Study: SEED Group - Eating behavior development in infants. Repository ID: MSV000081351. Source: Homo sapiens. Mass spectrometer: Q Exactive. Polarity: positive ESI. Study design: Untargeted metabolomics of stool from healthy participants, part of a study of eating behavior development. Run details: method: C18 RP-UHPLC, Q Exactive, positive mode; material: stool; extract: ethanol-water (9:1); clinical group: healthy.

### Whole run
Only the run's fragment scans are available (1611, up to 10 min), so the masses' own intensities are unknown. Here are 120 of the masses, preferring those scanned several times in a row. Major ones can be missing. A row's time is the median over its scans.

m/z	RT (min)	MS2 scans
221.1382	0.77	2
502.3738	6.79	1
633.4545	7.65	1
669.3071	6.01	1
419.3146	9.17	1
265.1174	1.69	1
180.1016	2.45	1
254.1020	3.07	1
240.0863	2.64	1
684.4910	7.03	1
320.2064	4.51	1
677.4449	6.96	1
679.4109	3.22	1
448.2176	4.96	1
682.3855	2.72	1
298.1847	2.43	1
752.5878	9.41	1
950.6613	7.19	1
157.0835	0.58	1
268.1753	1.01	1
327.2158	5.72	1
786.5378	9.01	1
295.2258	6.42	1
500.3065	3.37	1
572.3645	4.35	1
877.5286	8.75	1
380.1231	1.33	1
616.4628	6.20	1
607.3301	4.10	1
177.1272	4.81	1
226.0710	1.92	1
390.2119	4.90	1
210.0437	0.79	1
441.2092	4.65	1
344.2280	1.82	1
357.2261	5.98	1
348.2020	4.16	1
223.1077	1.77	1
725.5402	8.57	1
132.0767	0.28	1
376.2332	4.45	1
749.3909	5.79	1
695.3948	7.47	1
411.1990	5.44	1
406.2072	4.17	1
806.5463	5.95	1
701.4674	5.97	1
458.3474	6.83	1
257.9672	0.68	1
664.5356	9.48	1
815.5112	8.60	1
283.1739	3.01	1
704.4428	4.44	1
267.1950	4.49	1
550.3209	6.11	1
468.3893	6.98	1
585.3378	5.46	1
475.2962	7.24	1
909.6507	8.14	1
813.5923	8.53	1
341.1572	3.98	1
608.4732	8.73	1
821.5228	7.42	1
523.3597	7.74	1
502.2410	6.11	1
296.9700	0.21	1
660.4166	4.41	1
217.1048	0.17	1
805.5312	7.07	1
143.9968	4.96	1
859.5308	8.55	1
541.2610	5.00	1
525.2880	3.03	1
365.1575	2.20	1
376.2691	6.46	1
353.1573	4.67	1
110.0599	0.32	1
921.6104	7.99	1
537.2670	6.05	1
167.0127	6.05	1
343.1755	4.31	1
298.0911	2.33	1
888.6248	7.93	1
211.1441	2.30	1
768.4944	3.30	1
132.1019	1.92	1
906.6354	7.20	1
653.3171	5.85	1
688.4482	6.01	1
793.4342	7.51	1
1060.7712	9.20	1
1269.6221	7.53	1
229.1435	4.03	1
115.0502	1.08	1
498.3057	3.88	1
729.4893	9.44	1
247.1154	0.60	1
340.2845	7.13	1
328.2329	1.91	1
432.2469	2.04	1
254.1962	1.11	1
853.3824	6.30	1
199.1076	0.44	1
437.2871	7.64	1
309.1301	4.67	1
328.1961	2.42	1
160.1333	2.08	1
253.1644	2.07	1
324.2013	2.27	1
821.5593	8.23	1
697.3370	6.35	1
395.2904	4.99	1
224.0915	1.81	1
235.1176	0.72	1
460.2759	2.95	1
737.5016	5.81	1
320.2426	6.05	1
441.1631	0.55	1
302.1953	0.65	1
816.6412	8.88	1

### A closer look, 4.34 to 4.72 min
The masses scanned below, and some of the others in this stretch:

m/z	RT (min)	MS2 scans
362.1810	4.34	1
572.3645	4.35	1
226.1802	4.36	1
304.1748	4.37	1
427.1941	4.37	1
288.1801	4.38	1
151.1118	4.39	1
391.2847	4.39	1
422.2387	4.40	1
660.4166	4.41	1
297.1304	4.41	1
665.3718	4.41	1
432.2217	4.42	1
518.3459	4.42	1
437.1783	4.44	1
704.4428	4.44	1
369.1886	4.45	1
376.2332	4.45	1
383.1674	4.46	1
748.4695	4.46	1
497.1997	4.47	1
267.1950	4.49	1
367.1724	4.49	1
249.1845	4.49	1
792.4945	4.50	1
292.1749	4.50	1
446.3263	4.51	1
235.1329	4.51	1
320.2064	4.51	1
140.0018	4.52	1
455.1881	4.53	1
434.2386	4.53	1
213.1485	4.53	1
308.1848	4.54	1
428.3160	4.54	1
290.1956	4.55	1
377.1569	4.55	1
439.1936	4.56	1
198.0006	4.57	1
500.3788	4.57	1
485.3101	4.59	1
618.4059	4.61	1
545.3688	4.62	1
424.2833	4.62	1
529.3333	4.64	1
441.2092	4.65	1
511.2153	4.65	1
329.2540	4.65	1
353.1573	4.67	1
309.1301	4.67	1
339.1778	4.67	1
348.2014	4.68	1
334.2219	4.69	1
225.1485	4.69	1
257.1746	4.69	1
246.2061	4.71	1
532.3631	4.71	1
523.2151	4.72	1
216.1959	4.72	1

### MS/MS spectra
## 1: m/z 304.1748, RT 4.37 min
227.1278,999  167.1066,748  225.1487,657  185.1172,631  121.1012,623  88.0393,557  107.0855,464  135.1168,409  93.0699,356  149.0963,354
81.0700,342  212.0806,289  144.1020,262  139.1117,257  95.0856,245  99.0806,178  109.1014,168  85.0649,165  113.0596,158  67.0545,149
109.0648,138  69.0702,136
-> Composition C14H26NO6+; not identified further.
Peak assignments: m/z 67.0545 C5H7+; m/z 69.0702 C5H9+; m/z 81.0700 C6H9+; m/z 85.0649 C5H9O+; m/z 93.0699 C7H9+; m/z 95.0856 C7H11+; m/z 99.0806 C6H11O+; m/z 107.0855 C8H11+; m/z 109.0648 C7H9O+; m/z 109.1014 C8H13+; m/z 113.0596 C6H9O2+; m/z 121.1012 C9H13+; m/z 135.1168 C10H15+; m/z 139.1117 C9H15O+; m/z 149.0963 C10H13O+; m/z 167.1066 C10H15O2+; m/z 185.1172 C10H17O3+; m/z 225.1487 C13H21O3+; m/z 227.1278 C12H19O4+

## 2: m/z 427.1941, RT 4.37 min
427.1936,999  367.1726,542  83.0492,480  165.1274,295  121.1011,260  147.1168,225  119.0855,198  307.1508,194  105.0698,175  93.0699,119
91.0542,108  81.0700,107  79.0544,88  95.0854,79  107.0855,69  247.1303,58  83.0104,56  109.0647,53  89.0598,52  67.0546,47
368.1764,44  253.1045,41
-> C19H32NaO9+; most likely C19H32O9 as [M+Na]+. No structure assigned. Likely class: Carboxylic acids and derivatives.
Peak assignments: m/z 67.0546 C5H7+; m/z 79.0544 C6H7+; m/z 81.0700 C6H9+; m/z 83.0104 C2H4NaO2+; m/z 83.0492 C5H7O+; m/z 89.0598 C4H9O2+; m/z 91.0542 C7H7+; m/z 93.0699 C7H9+; m/z 95.0854 C7H11+; m/z 105.0698 C8H9+; m/z 107.0855 C8H11+; m/z 109.0647 C7H9O+; m/z 119.0855 C9H11+; m/z 121.1011 C9H13+; m/z 147.1168 C11H15+; m/z 165.1274 C11H17O+; m/z 247.1303 C13H20NaO3+; m/z 253.1045 C11H18NaO5+; m/z 307.1508 C15H24NaO5+; m/z 367.1726 C17H28NaO7+; m/z 427.1936 C19H32NaO9+ (precursor)

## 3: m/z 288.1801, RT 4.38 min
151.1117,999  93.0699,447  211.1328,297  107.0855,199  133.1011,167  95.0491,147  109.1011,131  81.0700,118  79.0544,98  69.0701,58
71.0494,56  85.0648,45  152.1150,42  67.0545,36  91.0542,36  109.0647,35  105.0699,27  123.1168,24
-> C14H26NO5+; most likely C14H22O5 as [M+NH4]+. No structure assigned.
Peak assignments: m/z 69.0701 C5H9+; m/z 71.0494 C4H7O+; m/z 79.0544 C6H7+; m/z 81.0700 C6H9+; m/z 85.0648 C5H9O+; m/z 93.0699 C7H9+; m/z 95.0491 C6H7O+; m/z 107.0855 C8H11+; m/z 109.1011 C8H13+; m/z 151.1117 C10H15O+; m/z 211.1328 C12H19O3+

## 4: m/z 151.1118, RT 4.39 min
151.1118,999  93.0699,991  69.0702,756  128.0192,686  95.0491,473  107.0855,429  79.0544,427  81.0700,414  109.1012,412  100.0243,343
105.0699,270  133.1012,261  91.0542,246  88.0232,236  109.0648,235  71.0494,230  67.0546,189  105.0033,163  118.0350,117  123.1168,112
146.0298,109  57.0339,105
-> Composition C10H15O+; not identified further.
Peak assignments: m/z 57.0339 C3H5O+; m/z 67.0546 C5H7+; m/z 69.0702 C5H9+; m/z 71.0494 C4H7O+; m/z 79.0544 C6H7+; m/z 81.0700 C6H9+; m/z 91.0542 C7H7+; m/z 93.0699 C7H9+; m/z 95.0491 C6H7O+; m/z 105.0699 C8H9+; m/z 107.0855 C8H11+; m/z 109.0648 C7H9O+; m/z 109.1012 C8H13+; m/z 123.1168 C9H15+; m/z 151.1118 C10H15O+ (precursor)

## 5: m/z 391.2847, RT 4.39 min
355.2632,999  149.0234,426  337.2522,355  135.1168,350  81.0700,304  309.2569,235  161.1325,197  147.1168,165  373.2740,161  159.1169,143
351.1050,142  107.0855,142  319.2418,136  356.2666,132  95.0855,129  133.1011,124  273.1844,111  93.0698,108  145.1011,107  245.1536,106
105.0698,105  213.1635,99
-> Composition C24H39O4+; not identified further. Likely class: Steroids and steroid derivatives.
Peak assignments: m/z 81.0700 C6H9+; m/z 93.0698 C7H9+; m/z 95.0855 C7H11+; m/z 105.0698 C8H9+; m/z 107.0855 C8H11+; m/z 135.1168 C10H15+; m/z 145.1011 C11H13+; m/z 147.1168 C11H15+; m/z 149.0234 C8H5O3+; m/z 159.1169 C12H15+; m/z 161.1325 C12H17+; m/z 213.1635 C16H21+; m/z 245.1536 C16H21O2+; m/z 273.1844 C18H25O2+; m/z 309.2569 C23H33+; m/z 319.2418 C24H31+; m/z 337.2522 C24H33O+; m/z 355.2632 C24H35O2+; m/z 373.2740 C24H37O3+

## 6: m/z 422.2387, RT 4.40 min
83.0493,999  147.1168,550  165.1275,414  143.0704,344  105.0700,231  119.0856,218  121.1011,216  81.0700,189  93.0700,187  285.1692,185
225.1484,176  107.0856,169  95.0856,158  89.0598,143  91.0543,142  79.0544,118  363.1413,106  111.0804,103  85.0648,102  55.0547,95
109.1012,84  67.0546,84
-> Appears at about the same time as scan 2, and together they fit one molecule, C19H32O9, as [M+Na]+ there and [M+NH4]+ here. So this ion is probably C19H36NO9+.
Peak assignments: m/z 55.0547 C4H7+; m/z 67.0546 C5H7+; m/z 79.0544 C6H7+; m/z 81.0700 C6H9+; m/z 83.0493 C5H7O+; m/z 85.0648 C5H9O+; m/z 89.0598 C4H9O2+; m/z 91.0543 C7H7+; m/z 93.0700 C7H9+; m/z 95.0856 C7H11+; m/z 105.0700 C8H9+; m/z 107.0856 C8H11+; m/z 109.1012 C8H13+; m/z 111.0804 C7H11O+; m/z 119.0856 C9H11+; m/z 121.1011 C9H13+; m/z 143.0704 C7H11O3+; m/z 147.1168 C11H15+; m/z 165.1275 C11H17O+; m/z 225.1484 C13H21O3+; m/z 285.1692 C15H25O5+

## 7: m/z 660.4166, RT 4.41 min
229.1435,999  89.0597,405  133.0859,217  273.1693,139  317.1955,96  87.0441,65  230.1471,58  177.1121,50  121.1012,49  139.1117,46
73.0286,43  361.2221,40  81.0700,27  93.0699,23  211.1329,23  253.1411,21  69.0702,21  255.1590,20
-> C30H62NO14+; most likely C30H58O14 as [M+NH4]+. No structure assigned.
Peak assignments: m/z 73.0286 C3H5O2+; m/z 87.0441 C4H7O2+; m/z 89.0597 C4H9O2+; m/z 121.1012 C9H13+; m/z 139.1117 C9H15O+; m/z 177.1121 C8H17O4+; m/z 229.1435 C12H21O4+; m/z 273.1693 C14H25O5+; m/z 317.1955 C16H29O6+; m/z 361.2221 C18H33O7+
Chance of each structure for C30H58O14 [M+NH4]+: 0.11 O=C(CCCCCCCCC(=O)OCCOCCOCCOCCOCCO)OCCOCCOCCOCCOCCO (in silico); 0.05 O=C(O)CCCCCCCCC(=O)OCCOCCOCCOCCOCCOCCOCCOCCOCCOCCO (in silico); 0.84 none of these

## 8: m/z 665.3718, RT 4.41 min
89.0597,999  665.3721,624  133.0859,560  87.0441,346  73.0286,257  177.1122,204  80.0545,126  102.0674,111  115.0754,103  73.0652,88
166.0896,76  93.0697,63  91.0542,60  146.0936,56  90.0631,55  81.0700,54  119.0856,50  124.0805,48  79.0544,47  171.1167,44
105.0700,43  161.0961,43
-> Comes out with scan 7, and together they fit one molecule, C30H58O14, as [M+NH4]+ there and [M+Na]+ here. So this ion is probably C30H58NaO14+.
Peak assignments: m/z 73.0286 C3H5O2+; m/z 73.0652 C4H9O+; m/z 79.0544 C6H7+; m/z 81.0700 C6H9+; m/z 87.0441 C4H7O2+; m/z 89.0597 C4H9O2+; m/z 91.0542 C7H7+; m/z 93.0697 C7H9+; m/z 105.0700 C8H9+; m/z 115.0754 C6H11O2+; m/z 119.0856 C9H11+; m/z 161.0961 C11H13O+; m/z 171.1167 C13H15+; m/z 177.1122 C8H17O4+; m/z 665.3721 C30H58NaO14+ (precursor)

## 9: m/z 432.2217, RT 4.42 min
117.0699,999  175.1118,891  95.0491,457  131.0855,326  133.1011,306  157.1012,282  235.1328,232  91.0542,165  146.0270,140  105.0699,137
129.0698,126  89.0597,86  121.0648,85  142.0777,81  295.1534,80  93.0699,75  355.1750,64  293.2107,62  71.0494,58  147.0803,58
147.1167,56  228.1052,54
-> C20H34NO9+; most likely C20H30O9 as [M+NH4]+. No structure assigned.
Peak assignments: m/z 71.0494 C4H7O+; m/z 89.0597 C4H9O2+; m/z 91.0542 C7H7+; m/z 93.0699 C7H9+; m/z 95.0491 C6H7O+; m/z 105.0699 C8H9+; m/z 117.0699 C9H9+; m/z 121.0648 C8H9O+; m/z 129.0698 C10H9+; m/z 131.0855 C10H11+; m/z 147.0803 C10H11O+; m/z 147.1167 C11H15+; m/z 157.1012 C12H13+; m/z 175.1118 C12H15O+; m/z 235.1328 C14H19O3+; m/z 293.2107 C18H29O3+; m/z 295.1534 C16H23O5+; m/z 355.1750 C18H27O7+

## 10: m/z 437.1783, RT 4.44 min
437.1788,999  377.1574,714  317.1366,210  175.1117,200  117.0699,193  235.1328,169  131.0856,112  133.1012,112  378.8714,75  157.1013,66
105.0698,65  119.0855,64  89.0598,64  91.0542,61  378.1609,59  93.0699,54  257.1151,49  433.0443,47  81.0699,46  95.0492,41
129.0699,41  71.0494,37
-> Elutes with scan 9, and together they fit one molecule, C20H30O9, as [M+NH4]+ there and [M+Na]+ here. That would make the ion C20H30NaO9+.
Peak assignments: m/z 71.0494 C4H7O+; m/z 81.0699 C6H9+; m/z 89.0598 C4H9O2+; m/z 91.0542 C7H7+; m/z 93.0699 C7H9+; m/z 95.0492 C6H7O+; m/z 105.0698 C8H9+; m/z 117.0699 C9H9+; m/z 119.0855 C9H11+; m/z 129.0699 C10H9+; m/z 131.0856 C10H11+; m/z 157.1013 C12H13+; m/z 175.1117 C12H15O+; m/z 235.1328 C14H19O3+; m/z 257.1151 C14H18NaO3+; m/z 317.1366 C16H22NaO5+; m/z 377.1574 C18H26NaO7+; m/z 437.1788 C20H30NaO9+ (precursor)

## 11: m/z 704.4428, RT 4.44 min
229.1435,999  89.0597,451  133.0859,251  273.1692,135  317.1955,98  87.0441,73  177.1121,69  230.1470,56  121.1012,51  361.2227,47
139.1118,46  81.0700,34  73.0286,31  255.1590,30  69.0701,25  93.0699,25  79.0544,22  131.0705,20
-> C32H66NO15+; most likely C32H62O15 as [M+NH4]+. No structure assigned.
Peak assignments: m/z 87.0441 C4H7O2+; m/z 89.0597 C4H9O2+; m/z 121.1012 C9H13+; m/z 139.1118 C9H15O+; m/z 177.1121 C8H17O4+; m/z 229.1435 C12H21O4+; m/z 273.1692 C14H25O5+; m/z 317.1955 C16H29O6+; m/z 361.2227 C18H33O7+
Chance of each structure for C32H62O15 [M+NH4]+: 0.12 O=C(O)CCCCCCCCC(=O)OCCOCCOCCOCCOCCOCCOCCOCCOCCOCCOCCO (in silico); 0.04 O=C(CCCCCCCCC(=O)OCCOCCOCCOCCOCCOCCO)OCCOCCOCCOCCOCCO (in silico); 0.84 none of these

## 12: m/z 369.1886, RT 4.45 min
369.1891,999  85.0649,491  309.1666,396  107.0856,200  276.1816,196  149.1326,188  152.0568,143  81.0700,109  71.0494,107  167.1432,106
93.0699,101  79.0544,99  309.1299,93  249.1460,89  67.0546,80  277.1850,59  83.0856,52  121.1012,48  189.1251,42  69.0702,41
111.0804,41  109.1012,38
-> C17H30NaO7+; most likely C17H30O7 as [M+Na]+. No structure assigned.
Peak assignments: m/z 67.0546 C5H7+; m/z 69.0702 C5H9+; m/z 71.0494 C4H7O+; m/z 79.0544 C6H7+; m/z 81.0700 C6H9+; m/z 83.0856 C6H11+; m/z 85.0649 C5H9O+; m/z 93.0699 C7H9+; m/z 107.0856 C8H11+; m/z 109.1012 C8H13+; m/z 111.0804 C7H11O+; m/z 121.1012 C9H13+; m/z 149.1326 C11H17+; m/z 167.1432 C11H19O+; m/z 189.1251 C11H18NaO+; m/z 249.1460 C13H22NaO3+; m/z 309.1299 C14H22NaO6+; m/z 309.1666 C15H26NaO5+; m/z 369.1891 C17H30NaO7+ (precursor)

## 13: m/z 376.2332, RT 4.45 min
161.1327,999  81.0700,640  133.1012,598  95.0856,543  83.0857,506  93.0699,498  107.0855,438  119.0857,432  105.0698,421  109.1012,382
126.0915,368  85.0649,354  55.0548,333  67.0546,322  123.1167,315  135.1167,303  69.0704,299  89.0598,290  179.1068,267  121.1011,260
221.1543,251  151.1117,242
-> Composition C18H34NO7+; not identified further.
Peak assignments: m/z 55.0548 C4H7+; m/z 67.0546 C5H7+; m/z 69.0704 C5H9+; m/z 81.0700 C6H9+; m/z 83.0857 C6H11+; m/z 85.0649 C5H9O+; m/z 89.0598 C4H9O2+; m/z 93.0699 C7H9+; m/z 95.0856 C7H11+; m/z 105.0698 C8H9+; m/z 107.0855 C8H11+; m/z 109.1012 C8H13+; m/z 119.0857 C9H11+; m/z 121.1011 C9H13+; m/z 123.1167 C9H15+; m/z 135.1167 C10H15+; m/z 151.1117 C10H15O+; m/z 161.1327 C12H17+; m/z 179.1068 C11H15O2+

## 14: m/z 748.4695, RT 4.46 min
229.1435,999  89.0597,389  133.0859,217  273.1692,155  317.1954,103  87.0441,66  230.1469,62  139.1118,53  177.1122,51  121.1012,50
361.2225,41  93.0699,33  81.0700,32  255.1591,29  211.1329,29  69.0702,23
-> C34H70NO16+; most likely C34H66O16 as [M+NH4]+. No structure assigned.
Peak assignments: m/z 87.0441 C4H7O2+; m/z 89.0597 C4H9O2+; m/z 121.1012 C9H13+; m/z 139.1118 C9H15O+; m/z 177.1122 C8H17O4+; m/z 229.1435 C12H21O4+; m/z 273.1692 C14H25O5+; m/z 317.1954 C16H29O6+; m/z 361.2225 C18H33O7+
Chance of each structure for C34H66O16 [M+NH4]+: 0.08 O=C(O)CCCCCCCCC(=O)OCCOCCOCCOCCOCCOCCOCCOCCOCCOCCOCCOCCO (in silico); 0.04 O=C(CCCCCCCCC(=O)OCCOCCOCCOCCOCCOCCO)OCCOCCOCCOCCOCCOCCO (in silico); 0.88 none of these

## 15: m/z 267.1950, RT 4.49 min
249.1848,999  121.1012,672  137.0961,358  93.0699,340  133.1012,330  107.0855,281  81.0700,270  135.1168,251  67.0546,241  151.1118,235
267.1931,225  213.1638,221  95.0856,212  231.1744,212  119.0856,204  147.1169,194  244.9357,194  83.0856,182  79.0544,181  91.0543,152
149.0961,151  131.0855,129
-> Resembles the [M+H-2H2O]+ spectrum of FA 18:2;O3 (m/z 293.2111); the precursor differs by -C2H2. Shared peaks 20, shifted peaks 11. That gives C16H27O3+. The scaffold is a hypothesis.
Peak assignments: m/z 67.0546 C5H7+; m/z 79.0544 C6H7+; m/z 81.0700 C6H9+; m/z 83.0856 C6H11+; m/z 91.0543 C7H7+; m/z 93.0699 C7H9+; m/z 95.0856 C7H11+; m/z 107.0855 C8H11+; m/z 119.0856 C9H11+; m/z 121.1012 C9H13+; m/z 131.0855 C10H11+; m/z 135.1168 C10H15+; m/z 137.0961 C9H13O+; m/z 147.1169 C11H15+; m/z 149.0961 C10H13O+; m/z 151.1118 C10H15O+; m/z 213.1638 C16H21+; m/z 231.1744 C16H23O+; m/z 249.1848 C16H25O2+; m/z 267.1931 C16H27O3+ (precursor)

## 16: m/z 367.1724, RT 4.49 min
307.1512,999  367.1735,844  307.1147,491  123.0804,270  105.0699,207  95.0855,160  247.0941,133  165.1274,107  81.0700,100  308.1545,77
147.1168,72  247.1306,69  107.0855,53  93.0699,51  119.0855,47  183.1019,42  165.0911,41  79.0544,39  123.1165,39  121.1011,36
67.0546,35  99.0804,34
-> C17H28NaO7+; most likely C17H28O7 as [M+Na]+. No structure assigned.
Peak assignments: m/z 81.0700 C6H9+; m/z 93.0699 C7H9+; m/z 95.0855 C7H11+; m/z 105.0699 C8H9+; m/z 107.0855 C8H11+; m/z 119.0855 C9H11+; m/z 123.0804 C8H11O+; m/z 147.1168 C11H15+; m/z 165.0911 C10H13O2+; m/z 165.1274 C11H17O+; m/z 183.1019 C10H15O3+; m/z 247.0941 C12H16NaO4+; m/z 247.1306 C13H20NaO3+; m/z 307.1147 C14H20NaO6+; m/z 307.1512 C15H24NaO5+; m/z 367.1735 C17H28NaO7+ (precursor)

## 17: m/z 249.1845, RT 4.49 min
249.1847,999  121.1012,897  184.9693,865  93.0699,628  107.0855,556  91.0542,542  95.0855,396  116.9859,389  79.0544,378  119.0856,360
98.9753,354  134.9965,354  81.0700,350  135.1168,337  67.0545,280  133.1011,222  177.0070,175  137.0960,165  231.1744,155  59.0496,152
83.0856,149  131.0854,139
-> Composition C16H25O2+; not identified further.
Peak assignments: m/z 59.0496 C3H7O+; m/z 67.0545 C5H7+; m/z 79.0544 C6H7+; m/z 81.0700 C6H9+; m/z 83.0856 C6H11+; m/z 91.0542 C7H7+; m/z 93.0699 C7H9+; m/z 95.0855 C7H11+; m/z 107.0855 C8H11+; m/z 119.0856 C9H11+; m/z 121.1012 C9H13+; m/z 131.0854 C10H11+; m/z 135.1168 C10H15+; m/z 137.0960 C9H13O+; m/z 231.1744 C16H23O+; m/z 249.1847 C16H25O2+ (precursor)

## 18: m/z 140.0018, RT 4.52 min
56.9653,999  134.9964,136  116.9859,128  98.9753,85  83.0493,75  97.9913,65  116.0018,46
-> Best ion formula, uncertain: C2H6NO4S+. The call may need more than this one scan. Much of the strong signal is not assigned to this ion.

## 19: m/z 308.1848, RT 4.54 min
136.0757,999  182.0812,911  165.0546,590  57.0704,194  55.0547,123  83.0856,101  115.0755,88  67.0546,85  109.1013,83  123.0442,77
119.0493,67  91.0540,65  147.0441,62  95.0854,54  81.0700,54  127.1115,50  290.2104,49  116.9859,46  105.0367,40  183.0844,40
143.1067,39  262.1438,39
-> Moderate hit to Tyr-C8:0, CCCCCCCC(=O)NC(Cc1ccc(O)cc1)C(=O)O; C17H25NO4 as [M+H]+. The formula is firmer than the structure. Belongs to Organic acids and derivatives > Carboxylic acids and derivatives.
Peak assignments: m/z 57.0704 C4H9+; m/z 67.0546 C5H7+; m/z 91.0540 C7H7+; m/z 109.1013 C8H13+; m/z 119.0493 C8H7O+; m/z 123.0442 C7H7O2+; m/z 127.1115 C8H15O+; m/z 136.0757 C8H10NO+; m/z 147.0441 C9H7O2+; m/z 165.0546 C9H9O3+; m/z 182.0812 C9H12NO3+

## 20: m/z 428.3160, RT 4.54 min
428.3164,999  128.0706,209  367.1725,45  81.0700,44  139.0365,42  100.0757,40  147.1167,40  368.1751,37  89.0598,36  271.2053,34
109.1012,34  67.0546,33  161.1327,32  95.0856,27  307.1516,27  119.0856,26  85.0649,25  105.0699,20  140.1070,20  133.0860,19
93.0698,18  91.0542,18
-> C27H42NO3+; most likely C27H41NO3 as [M+H]+. No structure assigned.
Peak assignments: m/z 67.0546 C5H7+; m/z 81.0700 C6H9+; m/z 85.0649 C5H9O+; m/z 91.0542 C7H7+; m/z 93.0698 C7H9+; m/z 95.0856 C7H11+; m/z 100.0757 C5H10NO+; m/z 105.0699 C8H9+; m/z 109.1012 C8H13+; m/z 119.0856 C9H11+; m/z 128.0706 C6H10NO2+; m/z 140.1070 C8H14NO+; m/z 147.1167 C11H15+; m/z 161.1327 C12H17+; m/z 271.2053 C19H27O+; m/z 428.3164 C27H42NO3+ (precursor)

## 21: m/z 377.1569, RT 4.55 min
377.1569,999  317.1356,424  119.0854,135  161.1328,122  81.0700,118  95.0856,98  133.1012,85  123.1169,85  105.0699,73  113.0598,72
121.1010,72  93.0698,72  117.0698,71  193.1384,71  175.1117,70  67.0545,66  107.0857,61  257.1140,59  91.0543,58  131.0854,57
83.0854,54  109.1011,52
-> C18H26NaO7+; most likely C18H26O7 as [M+Na]+. No structure assigned.
Peak assignments: m/z 67.0545 C5H7+; m/z 81.0700 C6H9+; m/z 83.0854 C6H11+; m/z 91.0543 C7H7+; m/z 93.0698 C7H9+; m/z 95.0856 C7H11+; m/z 105.0699 C8H9+; m/z 107.0857 C8H11+; m/z 109.1011 C8H13+; m/z 113.0598 C6H9O2+; m/z 117.0698 C9H9+; m/z 119.0854 C9H11+; m/z 121.1010 C9H13+; m/z 123.1169 C9H15+; m/z 131.0854 C10H11+; m/z 161.1328 C12H17+; m/z 175.1117 C12H15O+; m/z 257.1140 C14H18NaO3+; m/z 317.1356 C16H22NaO5+; m/z 377.1569 C18H26NaO7+ (precursor)
Chance of each structure for C18H26O7 [M+Na]+: 0.33 CC(=O)OCC(OC(C)=O)C(OC(C)=O)C1CC(C)=C(C)CC1C=O; 0.03 COC(=O)C=CCCCCC1C(OC(C)=O)CC(OC(C)=O)C1C=O; 0.03 COC(=O)CC=C(C)C(C)C1C=CC(OC(C)=O)C(COC(C)=O)O1; 0.61 none of these

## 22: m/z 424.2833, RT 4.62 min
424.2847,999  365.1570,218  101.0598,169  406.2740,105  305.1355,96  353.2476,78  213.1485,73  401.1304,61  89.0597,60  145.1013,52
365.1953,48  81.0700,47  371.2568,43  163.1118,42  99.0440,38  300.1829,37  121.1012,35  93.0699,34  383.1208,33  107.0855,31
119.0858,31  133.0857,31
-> Neutral losses: H2O to 406.2740. By mass alone: 163.1118 C11H15O+, 145.1013 C11H13+, 121.1012 C9H13+, 119.0858 C9H11+, 107.0855 C8H11+, 101.0598 C5H9O2+, 99.0440 C5H7O2+, 93.0699 C7H9+, 89.0597 C4H9O2+, 81.0700 C6H9+.

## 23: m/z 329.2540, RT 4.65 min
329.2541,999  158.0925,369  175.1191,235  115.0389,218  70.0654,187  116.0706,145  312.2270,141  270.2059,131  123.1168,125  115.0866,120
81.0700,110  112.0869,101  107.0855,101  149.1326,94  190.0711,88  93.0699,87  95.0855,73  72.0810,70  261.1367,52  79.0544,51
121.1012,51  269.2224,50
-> [M+H]+ of C16H32N4O3. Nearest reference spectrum C10:0 N-Acyl Arginine, CCCCCCCCCC(=O)NC(CCCNC(=N)N)C(=O)O; the fit is partial, so an isomer is as likely.
Peak assignments: m/z 70.0654 C4H8N+; m/z 72.0810 C4H10N+; m/z 81.0700 C6H9+; m/z 93.0699 C7H9+; m/z 95.0855 C7H11+; m/z 107.0855 C8H11+; m/z 112.0869 C5H10N3+; m/z 115.0866 C5H11N2O+; m/z 116.0706 C5H10NO2+; m/z 121.1012 C9H13+; m/z 158.0925 C6H12N3O2+; m/z 175.1191 C6H15N4O2+; m/z 269.2224 C15H29N2O2+; m/z 270.2059 C15H28NO3+; m/z 312.2270 C16H30N3O3+; m/z 329.2541 C16H33N4O3+ (precursor)

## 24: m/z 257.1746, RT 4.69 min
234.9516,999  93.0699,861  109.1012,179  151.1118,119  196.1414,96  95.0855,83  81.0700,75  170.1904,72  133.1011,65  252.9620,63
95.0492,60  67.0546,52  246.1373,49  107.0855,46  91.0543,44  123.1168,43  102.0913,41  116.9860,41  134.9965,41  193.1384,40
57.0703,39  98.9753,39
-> Best ion formula, uncertain: C14H25O4+.
Peak assignments: m/z 67.0546 C5H7+; m/z 81.0700 C6H9+; m/z 91.0543 C7H7+; m/z 93.0699 C7H9+; m/z 95.0492 C6H7O+; m/z 95.0855 C7H11+; m/z 107.0855 C8H11+; m/z 109.1012 C8H13+; m/z 123.1168 C9H15+; m/z 151.1118 C10H15O+
Chance of each structure for C14H24O4 [M+H]+: 0.33 CC1CCCCC12OOC1(CCCCC1C)OO2; 0.67 none of these

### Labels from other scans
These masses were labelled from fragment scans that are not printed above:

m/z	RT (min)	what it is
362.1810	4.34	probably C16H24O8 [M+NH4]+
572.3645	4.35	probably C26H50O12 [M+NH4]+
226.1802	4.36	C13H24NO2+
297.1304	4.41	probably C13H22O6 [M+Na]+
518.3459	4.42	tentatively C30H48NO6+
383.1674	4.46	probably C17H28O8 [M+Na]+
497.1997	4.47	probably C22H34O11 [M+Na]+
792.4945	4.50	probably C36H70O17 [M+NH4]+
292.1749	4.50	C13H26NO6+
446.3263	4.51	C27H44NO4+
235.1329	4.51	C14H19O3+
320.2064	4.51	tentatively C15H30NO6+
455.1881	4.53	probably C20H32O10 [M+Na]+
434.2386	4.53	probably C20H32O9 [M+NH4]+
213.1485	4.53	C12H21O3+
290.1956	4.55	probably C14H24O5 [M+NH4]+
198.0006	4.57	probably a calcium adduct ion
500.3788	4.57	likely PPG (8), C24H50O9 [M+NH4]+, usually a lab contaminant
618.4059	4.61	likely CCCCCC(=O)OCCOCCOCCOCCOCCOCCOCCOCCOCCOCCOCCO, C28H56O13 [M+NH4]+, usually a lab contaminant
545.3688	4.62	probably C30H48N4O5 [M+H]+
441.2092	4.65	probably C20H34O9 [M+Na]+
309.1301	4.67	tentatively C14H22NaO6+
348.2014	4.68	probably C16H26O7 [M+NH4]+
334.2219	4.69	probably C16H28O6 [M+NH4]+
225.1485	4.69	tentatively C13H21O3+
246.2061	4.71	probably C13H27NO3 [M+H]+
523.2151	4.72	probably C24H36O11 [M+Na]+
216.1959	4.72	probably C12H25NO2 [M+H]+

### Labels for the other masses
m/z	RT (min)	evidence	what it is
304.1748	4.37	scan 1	C14H26NO6+
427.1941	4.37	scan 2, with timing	probably [M+Na]+ of the molecule that gives 422.2387 (C19H32O9)
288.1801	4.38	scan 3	probably C14H22O5 [M+NH4]+
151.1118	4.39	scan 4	C10H15O+
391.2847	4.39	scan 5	C24H39O4+
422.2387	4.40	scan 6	probably C19H32O9 [M+NH4]+
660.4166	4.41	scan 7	probably C30H58O14 [M+NH4]+
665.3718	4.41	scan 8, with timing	probably [M+Na]+ of the molecule that gives 660.4166 (C30H58O14)
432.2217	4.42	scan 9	probably C20H30O9 [M+NH4]+
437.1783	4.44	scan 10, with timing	probably [M+Na]+ of the molecule that gives 432.2217 (C20H30O9)
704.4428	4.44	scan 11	probably C32H62O15 [M+NH4]+
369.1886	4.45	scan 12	probably C17H30O7 [M+Na]+
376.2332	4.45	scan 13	C18H34NO7+
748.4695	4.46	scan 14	probably C34H66O16 [M+NH4]+
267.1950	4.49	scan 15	C16H27O3+
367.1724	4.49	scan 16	probably C17H28O7 [M+Na]+
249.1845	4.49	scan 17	C16H25O2+
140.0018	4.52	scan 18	tentatively C2H6NO4S+ (the spectrum may be mixed)
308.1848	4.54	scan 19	tentatively Tyr-C8:0 or an isomer, C17H25NO4 [M+H]+
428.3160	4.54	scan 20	probably C27H41NO3 [M+H]+
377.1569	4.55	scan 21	probably C18H26O7 [M+Na]+
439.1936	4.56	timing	probably [M+Na]+ of the molecule that gives 434.2386 (C20H32O9)
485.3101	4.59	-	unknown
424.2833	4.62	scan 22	unknown
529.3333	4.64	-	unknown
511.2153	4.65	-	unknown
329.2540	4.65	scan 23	tentatively C10:0 N-Acyl Arginine or an isomer, C16H32N4O3 [M+H]+
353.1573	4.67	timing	probably [M+Na]+ of the molecule that gives 348.2014 (C16H26O7)
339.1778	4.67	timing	probably [M+Na]+ of the molecule that gives 334.2219 (C16H28O6)
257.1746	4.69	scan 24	tentatively C14H25O4+
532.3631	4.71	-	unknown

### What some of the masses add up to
- At 4.40 min, 2 masses probably come from one molecule, C19H32O9: 422.2387 [M+NH4]+ and 427.1941 [M+Na]+.
- At 4.41 min, 2 masses probably come from one molecule, C30H58O14: 660.4166 [M+NH4]+ and 665.3718 [M+Na]+.
- At 4.42 min, 2 masses probably come from one molecule, C20H30O9: 432.2217 [M+NH4]+ and 437.1783 [M+Na]+.
- At 4.53 min, 2 masses probably come from one molecule, C20H32O9: 434.2386 [M+NH4]+ and 439.1936 [M+Na]+.
- At 4.68 min, 2 masses probably come from one molecule, C16H26O7: 348.2014 [M+NH4]+ and 353.1573 [M+Na]+.
- At 4.69 min, 2 masses probably come from one molecule, C16H28O6: 334.2219 [M+NH4]+ and 339.1778 [M+Na]+.